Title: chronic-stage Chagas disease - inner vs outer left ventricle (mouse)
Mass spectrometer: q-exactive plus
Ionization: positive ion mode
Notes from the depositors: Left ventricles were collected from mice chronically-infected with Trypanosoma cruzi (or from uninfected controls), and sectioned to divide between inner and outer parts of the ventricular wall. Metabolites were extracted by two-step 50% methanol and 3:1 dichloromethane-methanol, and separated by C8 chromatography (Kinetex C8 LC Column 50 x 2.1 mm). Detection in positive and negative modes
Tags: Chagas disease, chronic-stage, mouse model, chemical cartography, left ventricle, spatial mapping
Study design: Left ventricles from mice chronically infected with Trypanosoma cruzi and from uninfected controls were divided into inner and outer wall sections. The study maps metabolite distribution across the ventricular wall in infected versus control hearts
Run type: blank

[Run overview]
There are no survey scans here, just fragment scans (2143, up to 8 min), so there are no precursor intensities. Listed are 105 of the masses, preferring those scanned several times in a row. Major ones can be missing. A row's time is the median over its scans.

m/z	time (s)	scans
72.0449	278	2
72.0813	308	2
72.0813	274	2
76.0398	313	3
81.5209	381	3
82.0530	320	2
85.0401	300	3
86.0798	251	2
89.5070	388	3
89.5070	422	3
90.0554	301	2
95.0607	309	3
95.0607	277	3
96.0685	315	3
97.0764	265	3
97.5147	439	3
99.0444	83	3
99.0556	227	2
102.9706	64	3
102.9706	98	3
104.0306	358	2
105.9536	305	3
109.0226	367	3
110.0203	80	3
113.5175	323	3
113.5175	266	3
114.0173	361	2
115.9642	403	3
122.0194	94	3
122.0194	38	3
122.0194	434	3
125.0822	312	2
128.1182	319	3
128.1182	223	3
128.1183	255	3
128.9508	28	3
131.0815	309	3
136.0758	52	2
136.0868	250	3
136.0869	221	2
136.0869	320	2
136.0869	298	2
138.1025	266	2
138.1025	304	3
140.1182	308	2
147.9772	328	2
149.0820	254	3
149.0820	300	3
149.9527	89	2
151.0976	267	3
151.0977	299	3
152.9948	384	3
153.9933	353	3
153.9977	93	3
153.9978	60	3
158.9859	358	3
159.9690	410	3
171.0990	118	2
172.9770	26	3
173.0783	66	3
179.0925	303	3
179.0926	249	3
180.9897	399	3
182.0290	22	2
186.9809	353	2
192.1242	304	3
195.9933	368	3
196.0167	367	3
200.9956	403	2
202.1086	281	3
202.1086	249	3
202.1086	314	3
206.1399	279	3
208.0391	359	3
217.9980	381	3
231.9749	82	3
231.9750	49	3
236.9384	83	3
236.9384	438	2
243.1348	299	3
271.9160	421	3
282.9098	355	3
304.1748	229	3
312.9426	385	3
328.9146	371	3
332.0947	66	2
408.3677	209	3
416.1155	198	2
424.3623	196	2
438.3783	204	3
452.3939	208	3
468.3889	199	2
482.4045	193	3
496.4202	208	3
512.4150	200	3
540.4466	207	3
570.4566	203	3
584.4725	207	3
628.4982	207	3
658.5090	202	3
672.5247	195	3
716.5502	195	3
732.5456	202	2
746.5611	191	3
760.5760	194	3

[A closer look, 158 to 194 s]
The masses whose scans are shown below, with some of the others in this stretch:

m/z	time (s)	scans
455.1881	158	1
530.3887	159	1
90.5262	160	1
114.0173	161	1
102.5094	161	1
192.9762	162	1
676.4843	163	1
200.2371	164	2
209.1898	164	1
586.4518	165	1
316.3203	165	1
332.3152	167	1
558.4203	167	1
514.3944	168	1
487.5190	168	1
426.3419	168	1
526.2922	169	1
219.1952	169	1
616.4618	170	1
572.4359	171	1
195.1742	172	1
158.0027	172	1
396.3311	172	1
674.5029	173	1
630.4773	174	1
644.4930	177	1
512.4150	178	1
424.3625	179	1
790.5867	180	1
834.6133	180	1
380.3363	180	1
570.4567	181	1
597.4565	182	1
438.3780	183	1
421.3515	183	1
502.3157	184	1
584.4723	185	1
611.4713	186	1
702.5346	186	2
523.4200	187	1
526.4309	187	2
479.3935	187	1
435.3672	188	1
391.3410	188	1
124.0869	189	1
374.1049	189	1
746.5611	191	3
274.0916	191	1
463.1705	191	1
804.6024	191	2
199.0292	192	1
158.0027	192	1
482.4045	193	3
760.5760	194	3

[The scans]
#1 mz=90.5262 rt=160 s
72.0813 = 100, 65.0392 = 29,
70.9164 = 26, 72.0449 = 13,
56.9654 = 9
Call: No confident formula. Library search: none.

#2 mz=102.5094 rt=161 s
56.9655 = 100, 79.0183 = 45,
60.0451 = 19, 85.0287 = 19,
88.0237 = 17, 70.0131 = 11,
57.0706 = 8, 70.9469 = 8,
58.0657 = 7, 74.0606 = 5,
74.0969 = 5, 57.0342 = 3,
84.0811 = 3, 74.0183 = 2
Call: No confident formula. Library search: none.

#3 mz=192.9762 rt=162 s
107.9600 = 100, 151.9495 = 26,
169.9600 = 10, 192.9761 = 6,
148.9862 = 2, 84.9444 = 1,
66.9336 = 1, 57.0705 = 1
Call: Likely calcium adduct ion: CaC3H4N3O3Na+. Estimated probability 0.76.

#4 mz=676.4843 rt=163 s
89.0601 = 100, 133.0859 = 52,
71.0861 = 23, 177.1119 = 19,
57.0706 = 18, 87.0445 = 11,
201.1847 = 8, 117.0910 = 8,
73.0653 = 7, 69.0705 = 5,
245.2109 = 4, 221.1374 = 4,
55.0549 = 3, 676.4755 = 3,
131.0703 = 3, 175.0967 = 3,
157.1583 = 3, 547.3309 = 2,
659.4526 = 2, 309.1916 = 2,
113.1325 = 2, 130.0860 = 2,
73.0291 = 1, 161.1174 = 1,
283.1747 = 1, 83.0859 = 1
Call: Tentatively CCCCCCCCOCCOCCOCCOCCOCCOCCOCCOCCOCCOCCOCCOCCO (C32H66O13, [M+NH4]+). Estimated probability 0.64.
Annotated peaks: 245.2109 C14H29O3+ | 201.1847 C12H25O2+ | 177.1119 C8H17O4+ | 133.0859 C6H13O3+ | 117.0910 C6H13O2+ | 89.0601 C4H9O2+ | 87.0445 C4H7O2+ | 73.0653 C4H9O+ | 71.0861 C5H11+ | 69.0705 C5H9+ | 57.0706 C4H9+
Ranked candidates for C32H66O13 [M+NH4]+: CCCCCCCCOCCOCCOCCOCCOCCOCCOCCOCCOCCOCCOCCOCCO, p=0.64 | none of these, p=0.36

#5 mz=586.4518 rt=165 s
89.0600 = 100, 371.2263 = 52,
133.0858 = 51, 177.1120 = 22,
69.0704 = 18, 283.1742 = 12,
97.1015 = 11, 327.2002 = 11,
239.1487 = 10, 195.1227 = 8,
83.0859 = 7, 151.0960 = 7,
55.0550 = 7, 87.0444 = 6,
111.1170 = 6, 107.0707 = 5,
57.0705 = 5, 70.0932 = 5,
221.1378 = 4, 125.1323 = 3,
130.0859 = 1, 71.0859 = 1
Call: Ion C29H64NO10+, likely [M+NH4]+ of C29H60O10; structure open. Estimated probability 0.82.
Annotated peaks: 371.2263 C16H35O9+ | 327.2002 C14H31O8+ | 283.1742 C12H27O7+ | 239.1487 C10H23O6+ | 221.1378 C10H21O5+ | 195.1227 C8H19O5+ | 177.1120 C8H17O4+ | 151.0960 C6H15O4+ | 133.0858 C6H13O3+ | 111.1170 C8H15+ | 107.0707 C4H11O3+ | 97.1015 C7H13+ | 89.0600 C4H9O2+ | 87.0444 C4H7O2+ | 83.0859 C6H11+ | 69.0704 C5H9+ | 57.0705 C4H9+ | 55.0550 C4H7+

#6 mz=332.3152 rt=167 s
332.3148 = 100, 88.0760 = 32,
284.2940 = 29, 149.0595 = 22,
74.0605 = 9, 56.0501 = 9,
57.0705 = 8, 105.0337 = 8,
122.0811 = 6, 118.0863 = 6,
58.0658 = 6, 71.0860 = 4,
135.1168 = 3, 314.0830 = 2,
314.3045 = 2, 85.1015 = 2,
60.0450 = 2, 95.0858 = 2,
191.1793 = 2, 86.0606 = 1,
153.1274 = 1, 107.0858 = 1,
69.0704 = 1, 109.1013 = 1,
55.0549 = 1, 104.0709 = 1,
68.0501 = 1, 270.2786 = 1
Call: Tentative composition C19H42NO3+. Estimated probability 0.82.
Annotated peaks: 332.3148 C19H42NO3+ precursor | 314.3045 C19H40NO2+ (loss of H2O) | 284.2940 C18H38NO+ (loss of CH4O2) | 135.1168 C10H15+ | 122.0811 C4H12NO3+ | 118.0863 C5H12NO2+ | 95.0858 C7H11+ | 88.0760 C4H10NO+ | 86.0606 C4H8NO+ | 85.1015 C6H13+ | 74.0605 C3H8NO+ | 71.0860 C5H11+ | 60.0450 C2H6NO+ | 58.0658 C3H8N+ | 57.0705 C4H9+ | 56.0501 C3H6N+
Ranked candidates for C19H42NO3 [M]+: CCCCCCCCCCCCCCC[N+](O)(CCO)CCO (in silico), p=0.14 | none of these, p=0.86

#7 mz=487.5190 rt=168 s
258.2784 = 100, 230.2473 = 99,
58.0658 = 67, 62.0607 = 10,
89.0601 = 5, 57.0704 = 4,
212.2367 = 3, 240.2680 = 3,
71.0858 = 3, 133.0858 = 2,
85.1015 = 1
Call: Tentative composition C30H67N2O2+. This ion alone may not settle the call. Estimated probability 0.60.
Annotated peaks: 258.2784 C16H36NO+ | 230.2473 C14H32NO+ | 62.0607 C2H8NO+ | 58.0658 C3H8N+ | 57.0704 C4H9+

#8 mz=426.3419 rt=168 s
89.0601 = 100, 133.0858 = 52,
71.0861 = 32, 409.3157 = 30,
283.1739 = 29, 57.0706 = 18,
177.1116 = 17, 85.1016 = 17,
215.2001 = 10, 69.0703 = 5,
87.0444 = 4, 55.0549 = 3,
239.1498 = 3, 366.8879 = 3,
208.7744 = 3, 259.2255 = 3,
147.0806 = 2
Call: Tentatively CCCCCCCCCOCCOCCOCCOCCOCCOCCO (C21H44O7, [M+NH4]+). Estimated probability 0.63.
Annotated peaks: 409.3157 C21H45O7+ (loss of NH3) | 215.2001 C13H27O2+ | 177.1116 C8H17O4+ | 133.0858 C6H13O3+ | 89.0601 C4H9O2+ | 85.1016 C6H13+ | 71.0861 C5H11+ | 69.0703 C5H9+ | 57.0706 C4H9+
Ranked candidates for C21H44O7 [M+NH4]+: CCCCCCCCCOCCOCCOCCOCCOCCOCCO, p=0.63 | none of these, p=0.37

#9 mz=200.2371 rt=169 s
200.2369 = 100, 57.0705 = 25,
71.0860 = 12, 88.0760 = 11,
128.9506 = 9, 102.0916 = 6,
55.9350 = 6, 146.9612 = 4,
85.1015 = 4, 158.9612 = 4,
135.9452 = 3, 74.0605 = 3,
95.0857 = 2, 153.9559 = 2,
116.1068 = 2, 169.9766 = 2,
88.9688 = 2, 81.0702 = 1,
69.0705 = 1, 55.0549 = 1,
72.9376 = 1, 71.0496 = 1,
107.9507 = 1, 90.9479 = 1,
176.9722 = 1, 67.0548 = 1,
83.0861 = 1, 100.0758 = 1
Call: The ion is C13H30N+.

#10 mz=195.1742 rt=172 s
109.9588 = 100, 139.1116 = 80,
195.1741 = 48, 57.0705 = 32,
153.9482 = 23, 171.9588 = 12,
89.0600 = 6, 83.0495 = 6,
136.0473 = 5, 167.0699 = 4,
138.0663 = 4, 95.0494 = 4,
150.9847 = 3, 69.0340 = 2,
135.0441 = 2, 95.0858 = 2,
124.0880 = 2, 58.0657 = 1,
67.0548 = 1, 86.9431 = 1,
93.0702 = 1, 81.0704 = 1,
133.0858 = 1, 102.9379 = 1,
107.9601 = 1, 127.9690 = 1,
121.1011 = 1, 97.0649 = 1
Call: Tentative composition C13H23O+.

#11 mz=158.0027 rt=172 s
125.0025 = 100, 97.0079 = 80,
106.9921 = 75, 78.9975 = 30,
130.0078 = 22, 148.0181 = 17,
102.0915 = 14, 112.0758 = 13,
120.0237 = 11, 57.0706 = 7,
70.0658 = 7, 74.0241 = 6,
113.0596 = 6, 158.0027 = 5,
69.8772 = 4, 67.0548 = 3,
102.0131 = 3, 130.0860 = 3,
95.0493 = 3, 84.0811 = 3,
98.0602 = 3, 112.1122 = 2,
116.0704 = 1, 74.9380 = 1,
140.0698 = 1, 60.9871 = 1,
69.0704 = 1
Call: Precursor loses CO to 130.0078. No confident formula. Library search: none.

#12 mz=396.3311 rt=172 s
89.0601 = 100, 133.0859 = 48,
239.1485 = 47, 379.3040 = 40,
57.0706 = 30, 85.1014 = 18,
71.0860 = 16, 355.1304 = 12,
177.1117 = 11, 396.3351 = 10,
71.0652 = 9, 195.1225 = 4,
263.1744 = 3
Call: Tentatively 2-[2-[2-[2-(2-decoxyethoxy)ethoxy]ethoxy]ethoxy]ethanol, CCCCCCCCCCOCCOCCOCCOCCOCCO or a related isomer (C20H42O6, [M+NH4]+). Estimated probability 0.51.
Annotated peaks: 396.3351 C20H46NO6+ precursor | 379.3040 C20H43O6+ (loss of NH3) | 239.1485 C10H23O6+ | 177.1117 C8H17O4+ | 133.0859 C6H13O3+ | 89.0601 C4H9O2+ | 85.1014 C6H13+ | 71.0860 C5H11+ | 57.0706 C4H9+

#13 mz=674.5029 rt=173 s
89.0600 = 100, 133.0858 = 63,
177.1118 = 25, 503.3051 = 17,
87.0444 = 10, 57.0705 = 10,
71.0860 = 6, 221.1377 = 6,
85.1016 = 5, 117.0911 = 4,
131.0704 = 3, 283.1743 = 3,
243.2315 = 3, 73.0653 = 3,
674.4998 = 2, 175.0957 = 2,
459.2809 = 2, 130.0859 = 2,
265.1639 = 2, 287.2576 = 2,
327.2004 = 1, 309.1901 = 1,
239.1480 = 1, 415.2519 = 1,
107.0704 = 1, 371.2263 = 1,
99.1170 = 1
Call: Ion C33H72NO12+, likely [M+NH4]+ of C33H68O12; structure open. Estimated probability 0.95. Likely class: Organooxygen compounds.
Annotated peaks: 674.4998 C33H72NO12+ precursor | 503.3051 C22H47O12+ | 221.1377 C10H21O5+ | 177.1118 C8H17O4+ | 133.0858 C6H13O3+ | 89.0600 C4H9O2+ | 87.0444 C4H7O2+ | 85.1016 C6H13+ | 71.0860 C5H11+ | 57.0705 C4H9+
Ranked candidates for C33H68O12 [M+NH4]+: CCCCCCCCCCCOCCOCCOCCOCCOCCOCCOCCOCCOCCOCCOCCO, p=0.26 | CCCCCCCCCC(C)OCCOCCOCCOCCOCCOCCOCCOCCOCCOCCOCCO (in silico), p=0.04 | none of these, p=0.70

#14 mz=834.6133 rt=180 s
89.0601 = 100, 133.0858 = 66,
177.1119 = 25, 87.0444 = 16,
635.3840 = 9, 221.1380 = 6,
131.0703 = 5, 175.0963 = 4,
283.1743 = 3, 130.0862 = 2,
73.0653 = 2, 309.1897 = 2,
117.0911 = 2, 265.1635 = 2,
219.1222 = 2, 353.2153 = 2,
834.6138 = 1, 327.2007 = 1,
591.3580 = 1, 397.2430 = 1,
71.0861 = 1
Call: Tentatively CCCCCCCCCCCCCOCCOCCOCCOCCOCCOCCOCCOCCOCCOCCOCCOCCOCCOCCO or a related isomer (C41H84O15, [M+NH4]+). Estimated probability 0.67.
Annotated peaks: 834.6138 C41H88NO15+ precursor | 635.3840 C28H59O15+ | 221.1380 C10H21O5+ | 177.1119 C8H17O4+ | 175.0963 C8H15O4+ | 133.0858 C6H13O3+ | 131.0703 C6H11O3+ | 89.0601 C4H9O2+ | 87.0444 C4H7O2+

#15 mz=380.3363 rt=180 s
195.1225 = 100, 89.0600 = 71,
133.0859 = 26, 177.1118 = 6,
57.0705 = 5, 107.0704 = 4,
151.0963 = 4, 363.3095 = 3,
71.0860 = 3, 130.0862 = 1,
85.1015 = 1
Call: Tentatively 3,6,9,12-Tetraoxatetracosan-1-ol, CCCCCCCCCCCCOCCOCCOCCOCCO or a related isomer (C20H42O5, [M+NH4]+). Estimated probability 0.69. Likely class: Organooxygen compounds.
Annotated peaks: 195.1225 C8H19O5+ | 151.0963 C6H15O4+ | 107.0704 C4H11O3+ | 57.0705 C4H9+

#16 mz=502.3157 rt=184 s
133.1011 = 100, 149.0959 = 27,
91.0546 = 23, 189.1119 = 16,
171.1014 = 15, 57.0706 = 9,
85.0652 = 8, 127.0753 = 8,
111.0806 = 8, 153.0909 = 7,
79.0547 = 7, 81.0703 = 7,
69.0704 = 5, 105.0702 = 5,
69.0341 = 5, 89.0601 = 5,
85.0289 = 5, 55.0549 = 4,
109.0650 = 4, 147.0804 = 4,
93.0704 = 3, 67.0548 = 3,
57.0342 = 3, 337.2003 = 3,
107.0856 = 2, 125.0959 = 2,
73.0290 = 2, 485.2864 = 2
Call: Level 3: C29H40O6 | [M+NH4]+ | CCCc1ccc(C2OC(C(O)CO)C3OC(c4ccc(CCC)cc4)OC(CCC)C3O2)cc1 or isomer.
Annotated peaks: 189.1119 C9H17O4+ | 171.1014 C9H15O3+ | 153.0909 C9H13O2+ | 149.0959 C10H13O+ | 147.0804 C10H11O+ | 133.1011 C10H13+ | 109.0650 C7H9O+ | 105.0702 C8H9+ | 91.0546 C7H7+ | 85.0652 C5H9O+ | 79.0547 C6H7+

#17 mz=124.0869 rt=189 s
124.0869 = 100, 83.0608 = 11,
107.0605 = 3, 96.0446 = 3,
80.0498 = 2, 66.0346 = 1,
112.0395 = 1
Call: The ion is C6H10N3+. Estimated probability 1.00.
Annotated peaks: 124.0869 C6H10N3+ precursor | 107.0605 C6H7N2+ (loss of NH3) | 83.0608 C4H7N2+ (loss of C2H3N) | 80.0498 C5H6N+ (loss of CH4N2) | 66.0346 C4H4N+ (loss of C2H6N2)

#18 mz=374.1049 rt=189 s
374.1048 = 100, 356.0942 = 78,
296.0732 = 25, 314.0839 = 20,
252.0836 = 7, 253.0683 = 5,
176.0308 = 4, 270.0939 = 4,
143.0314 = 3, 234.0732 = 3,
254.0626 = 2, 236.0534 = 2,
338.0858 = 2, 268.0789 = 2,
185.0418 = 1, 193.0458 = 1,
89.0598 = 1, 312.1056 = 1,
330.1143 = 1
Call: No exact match. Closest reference: N-acetylneuraminate, CC(O)=NC1C(O)CC(O)(C(=O)O)OC1C(O)C(O)CO ([M+Na]+ 332.0952), shifted by +42.0106 (+C2H2O). That gives C13H21NO10 ([M+Na]+). Probably an acetyl group added; the site is not known. The formula is firmer than the structure.
Annotated peaks: 374.1048 C13H21NNaO10+ precursor | 356.0942 C13H19NNaO9+ (loss of H2O) | 314.0839 C11H17NNaO8+ (loss of C2H4O2) | 312.1056 C12H19NNaO7+ (loss of CH2O3) | 296.0732 C11H15NNaO7+ (loss of C2H6O3) | 270.0939 C10H17NNaO6+ | 268.0789 C10H15NNaO6+ | 254.0626 C9H13NNaO6+ | 253.0683 C10H14NaO6+ | 252.0836 C10H15NNaO5+ | 236.0534 C9H11NNaO5+ | 234.0732 C10H13NNaO4+ | 185.0418 C6H10NaO5+ | 143.0314 C4H8NaO4+

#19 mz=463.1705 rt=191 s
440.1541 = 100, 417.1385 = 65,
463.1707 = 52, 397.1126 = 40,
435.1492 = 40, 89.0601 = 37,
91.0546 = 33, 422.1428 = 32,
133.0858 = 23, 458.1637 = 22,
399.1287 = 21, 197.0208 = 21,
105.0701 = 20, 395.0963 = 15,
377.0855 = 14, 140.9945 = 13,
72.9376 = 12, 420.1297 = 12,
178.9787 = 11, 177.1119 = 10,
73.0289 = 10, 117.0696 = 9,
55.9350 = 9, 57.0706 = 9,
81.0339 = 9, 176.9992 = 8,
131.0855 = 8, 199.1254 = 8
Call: By mass alone: 131.0855 C10H11+, 117.0696 C9H9+, 105.0701 C8H9+, 91.0546 C7H7+, 89.0601 C4H9O2+, 81.0339 C5H5O+, 73.0289 C3H5O2+, 57.0706 C4H9+. No confident formula. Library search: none.

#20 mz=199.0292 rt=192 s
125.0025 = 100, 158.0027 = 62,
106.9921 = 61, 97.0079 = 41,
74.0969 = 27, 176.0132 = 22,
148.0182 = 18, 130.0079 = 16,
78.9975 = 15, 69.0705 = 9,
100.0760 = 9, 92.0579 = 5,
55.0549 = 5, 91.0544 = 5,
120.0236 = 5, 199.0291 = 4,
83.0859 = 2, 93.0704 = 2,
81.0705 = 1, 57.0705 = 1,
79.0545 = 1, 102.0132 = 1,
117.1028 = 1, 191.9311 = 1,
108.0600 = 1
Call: By mass alone: 55.0549 C4H7+. No confident formula. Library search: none.

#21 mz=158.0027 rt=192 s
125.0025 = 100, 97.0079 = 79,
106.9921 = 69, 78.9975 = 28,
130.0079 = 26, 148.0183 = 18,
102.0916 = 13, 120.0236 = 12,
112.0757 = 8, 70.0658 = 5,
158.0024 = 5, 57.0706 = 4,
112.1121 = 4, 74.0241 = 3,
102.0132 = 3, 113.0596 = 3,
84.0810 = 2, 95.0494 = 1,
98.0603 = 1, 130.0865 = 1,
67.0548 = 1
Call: Precursor loses CO to 130.0079. No confident formula. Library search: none.

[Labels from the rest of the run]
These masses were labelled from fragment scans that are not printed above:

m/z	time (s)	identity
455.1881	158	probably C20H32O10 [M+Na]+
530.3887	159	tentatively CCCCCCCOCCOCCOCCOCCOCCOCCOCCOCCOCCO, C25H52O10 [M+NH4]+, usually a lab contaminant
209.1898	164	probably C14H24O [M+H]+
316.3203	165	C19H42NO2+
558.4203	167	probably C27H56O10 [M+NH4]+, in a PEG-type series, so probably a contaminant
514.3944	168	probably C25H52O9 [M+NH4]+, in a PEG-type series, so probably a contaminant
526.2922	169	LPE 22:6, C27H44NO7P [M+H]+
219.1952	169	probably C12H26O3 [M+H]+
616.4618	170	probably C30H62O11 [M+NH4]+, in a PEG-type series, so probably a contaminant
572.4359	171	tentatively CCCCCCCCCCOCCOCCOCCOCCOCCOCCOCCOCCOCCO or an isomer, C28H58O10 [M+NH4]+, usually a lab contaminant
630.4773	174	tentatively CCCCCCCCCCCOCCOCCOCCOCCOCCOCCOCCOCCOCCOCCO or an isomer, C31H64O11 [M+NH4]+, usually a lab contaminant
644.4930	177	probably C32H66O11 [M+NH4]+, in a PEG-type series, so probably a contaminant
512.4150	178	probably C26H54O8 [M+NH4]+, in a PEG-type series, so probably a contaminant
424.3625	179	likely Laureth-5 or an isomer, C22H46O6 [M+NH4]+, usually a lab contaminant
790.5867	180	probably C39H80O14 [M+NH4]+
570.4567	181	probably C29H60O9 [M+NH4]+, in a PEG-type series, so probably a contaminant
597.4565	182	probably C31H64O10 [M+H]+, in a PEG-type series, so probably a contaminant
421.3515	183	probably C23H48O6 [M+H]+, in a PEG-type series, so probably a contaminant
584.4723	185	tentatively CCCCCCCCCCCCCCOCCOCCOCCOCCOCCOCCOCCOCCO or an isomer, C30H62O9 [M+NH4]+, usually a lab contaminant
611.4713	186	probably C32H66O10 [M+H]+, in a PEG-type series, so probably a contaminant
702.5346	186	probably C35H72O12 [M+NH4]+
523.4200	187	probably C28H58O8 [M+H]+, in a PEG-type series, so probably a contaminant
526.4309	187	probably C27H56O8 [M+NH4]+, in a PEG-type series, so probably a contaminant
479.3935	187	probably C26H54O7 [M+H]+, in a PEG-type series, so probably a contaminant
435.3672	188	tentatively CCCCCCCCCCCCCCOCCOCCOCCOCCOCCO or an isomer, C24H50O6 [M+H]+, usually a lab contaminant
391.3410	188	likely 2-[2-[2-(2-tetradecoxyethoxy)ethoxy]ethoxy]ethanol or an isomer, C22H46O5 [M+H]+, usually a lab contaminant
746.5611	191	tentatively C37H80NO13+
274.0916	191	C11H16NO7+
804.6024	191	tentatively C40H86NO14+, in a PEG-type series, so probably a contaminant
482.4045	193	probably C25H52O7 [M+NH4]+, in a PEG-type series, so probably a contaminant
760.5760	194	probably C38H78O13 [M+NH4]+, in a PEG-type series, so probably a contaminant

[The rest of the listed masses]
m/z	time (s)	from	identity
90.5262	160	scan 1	unknown
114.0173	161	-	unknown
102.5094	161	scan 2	unknown
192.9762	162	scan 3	probably a calcium adduct ion
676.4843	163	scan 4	tentatively CCCCCCCCOCCOCCOCCOCCOCCOCCOCCOCCOCCOCCOCCOCCO, C32H66O13 [M+NH4]+, usually a lab contaminant
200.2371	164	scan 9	probably C13H30N+
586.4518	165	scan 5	probably C29H60O10 [M+NH4]+
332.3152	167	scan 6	tentatively C19H42NO3+
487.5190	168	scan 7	tentatively C30H67N2O2+
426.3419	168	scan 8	tentatively CCCCCCCCCOCCOCCOCCOCCOCCOCCO, C21H44O7 [M+NH4]+, usually a lab contaminant
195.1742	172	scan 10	tentatively C13H23O+
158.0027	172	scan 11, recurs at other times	unknown (perhaps background, or a peak's tail)
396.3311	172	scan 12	tentatively 2-[2-[2-[2-(2-decoxyethoxy)ethoxy]ethoxy]ethoxy]ethanol or an isomer, C20H42O6 [M+NH4]+, usually a lab contaminant
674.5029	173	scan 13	probably C33H68O12 [M+NH4]+
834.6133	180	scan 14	tentatively CCCCCCCCCCCCCOCCOCCOCCOCCOCCOCCOCCOCCOCCOCCOCCOCCOCCOCCO or an isomer, C41H84O15 [M+NH4]+, usually a lab contaminant
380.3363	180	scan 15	tentatively 3,6,9,12-Tetraoxatetracosan-1-ol or an isomer, C20H42O5 [M+NH4]+, usually a lab contaminant
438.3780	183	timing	probably [M+NH4]+ of the molecule that gives 421.3515 (C23H48O6), in a PEG-type series, so probably a contaminant
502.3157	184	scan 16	tentatively CCCc1ccc(C2OC(C(O)CO)C3OC(c4ccc(CCC)cc4)OC(CCC)C3O2)cc1 or an isomer, C29H40O6 [M+NH4]+
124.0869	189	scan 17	C6H10N3+
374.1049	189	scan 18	probably C13H21NO10 [M+Na]+
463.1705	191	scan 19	unknown
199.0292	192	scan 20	unknown
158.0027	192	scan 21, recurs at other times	unknown (perhaps background, or a peak's tail)

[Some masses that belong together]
- At 183 s, 2 masses probably come from one molecule, C23H48O6, in a PEG-type series, so probably a contaminant: 421.3515 [M+H]+ and 438.3780 [M+NH4]+.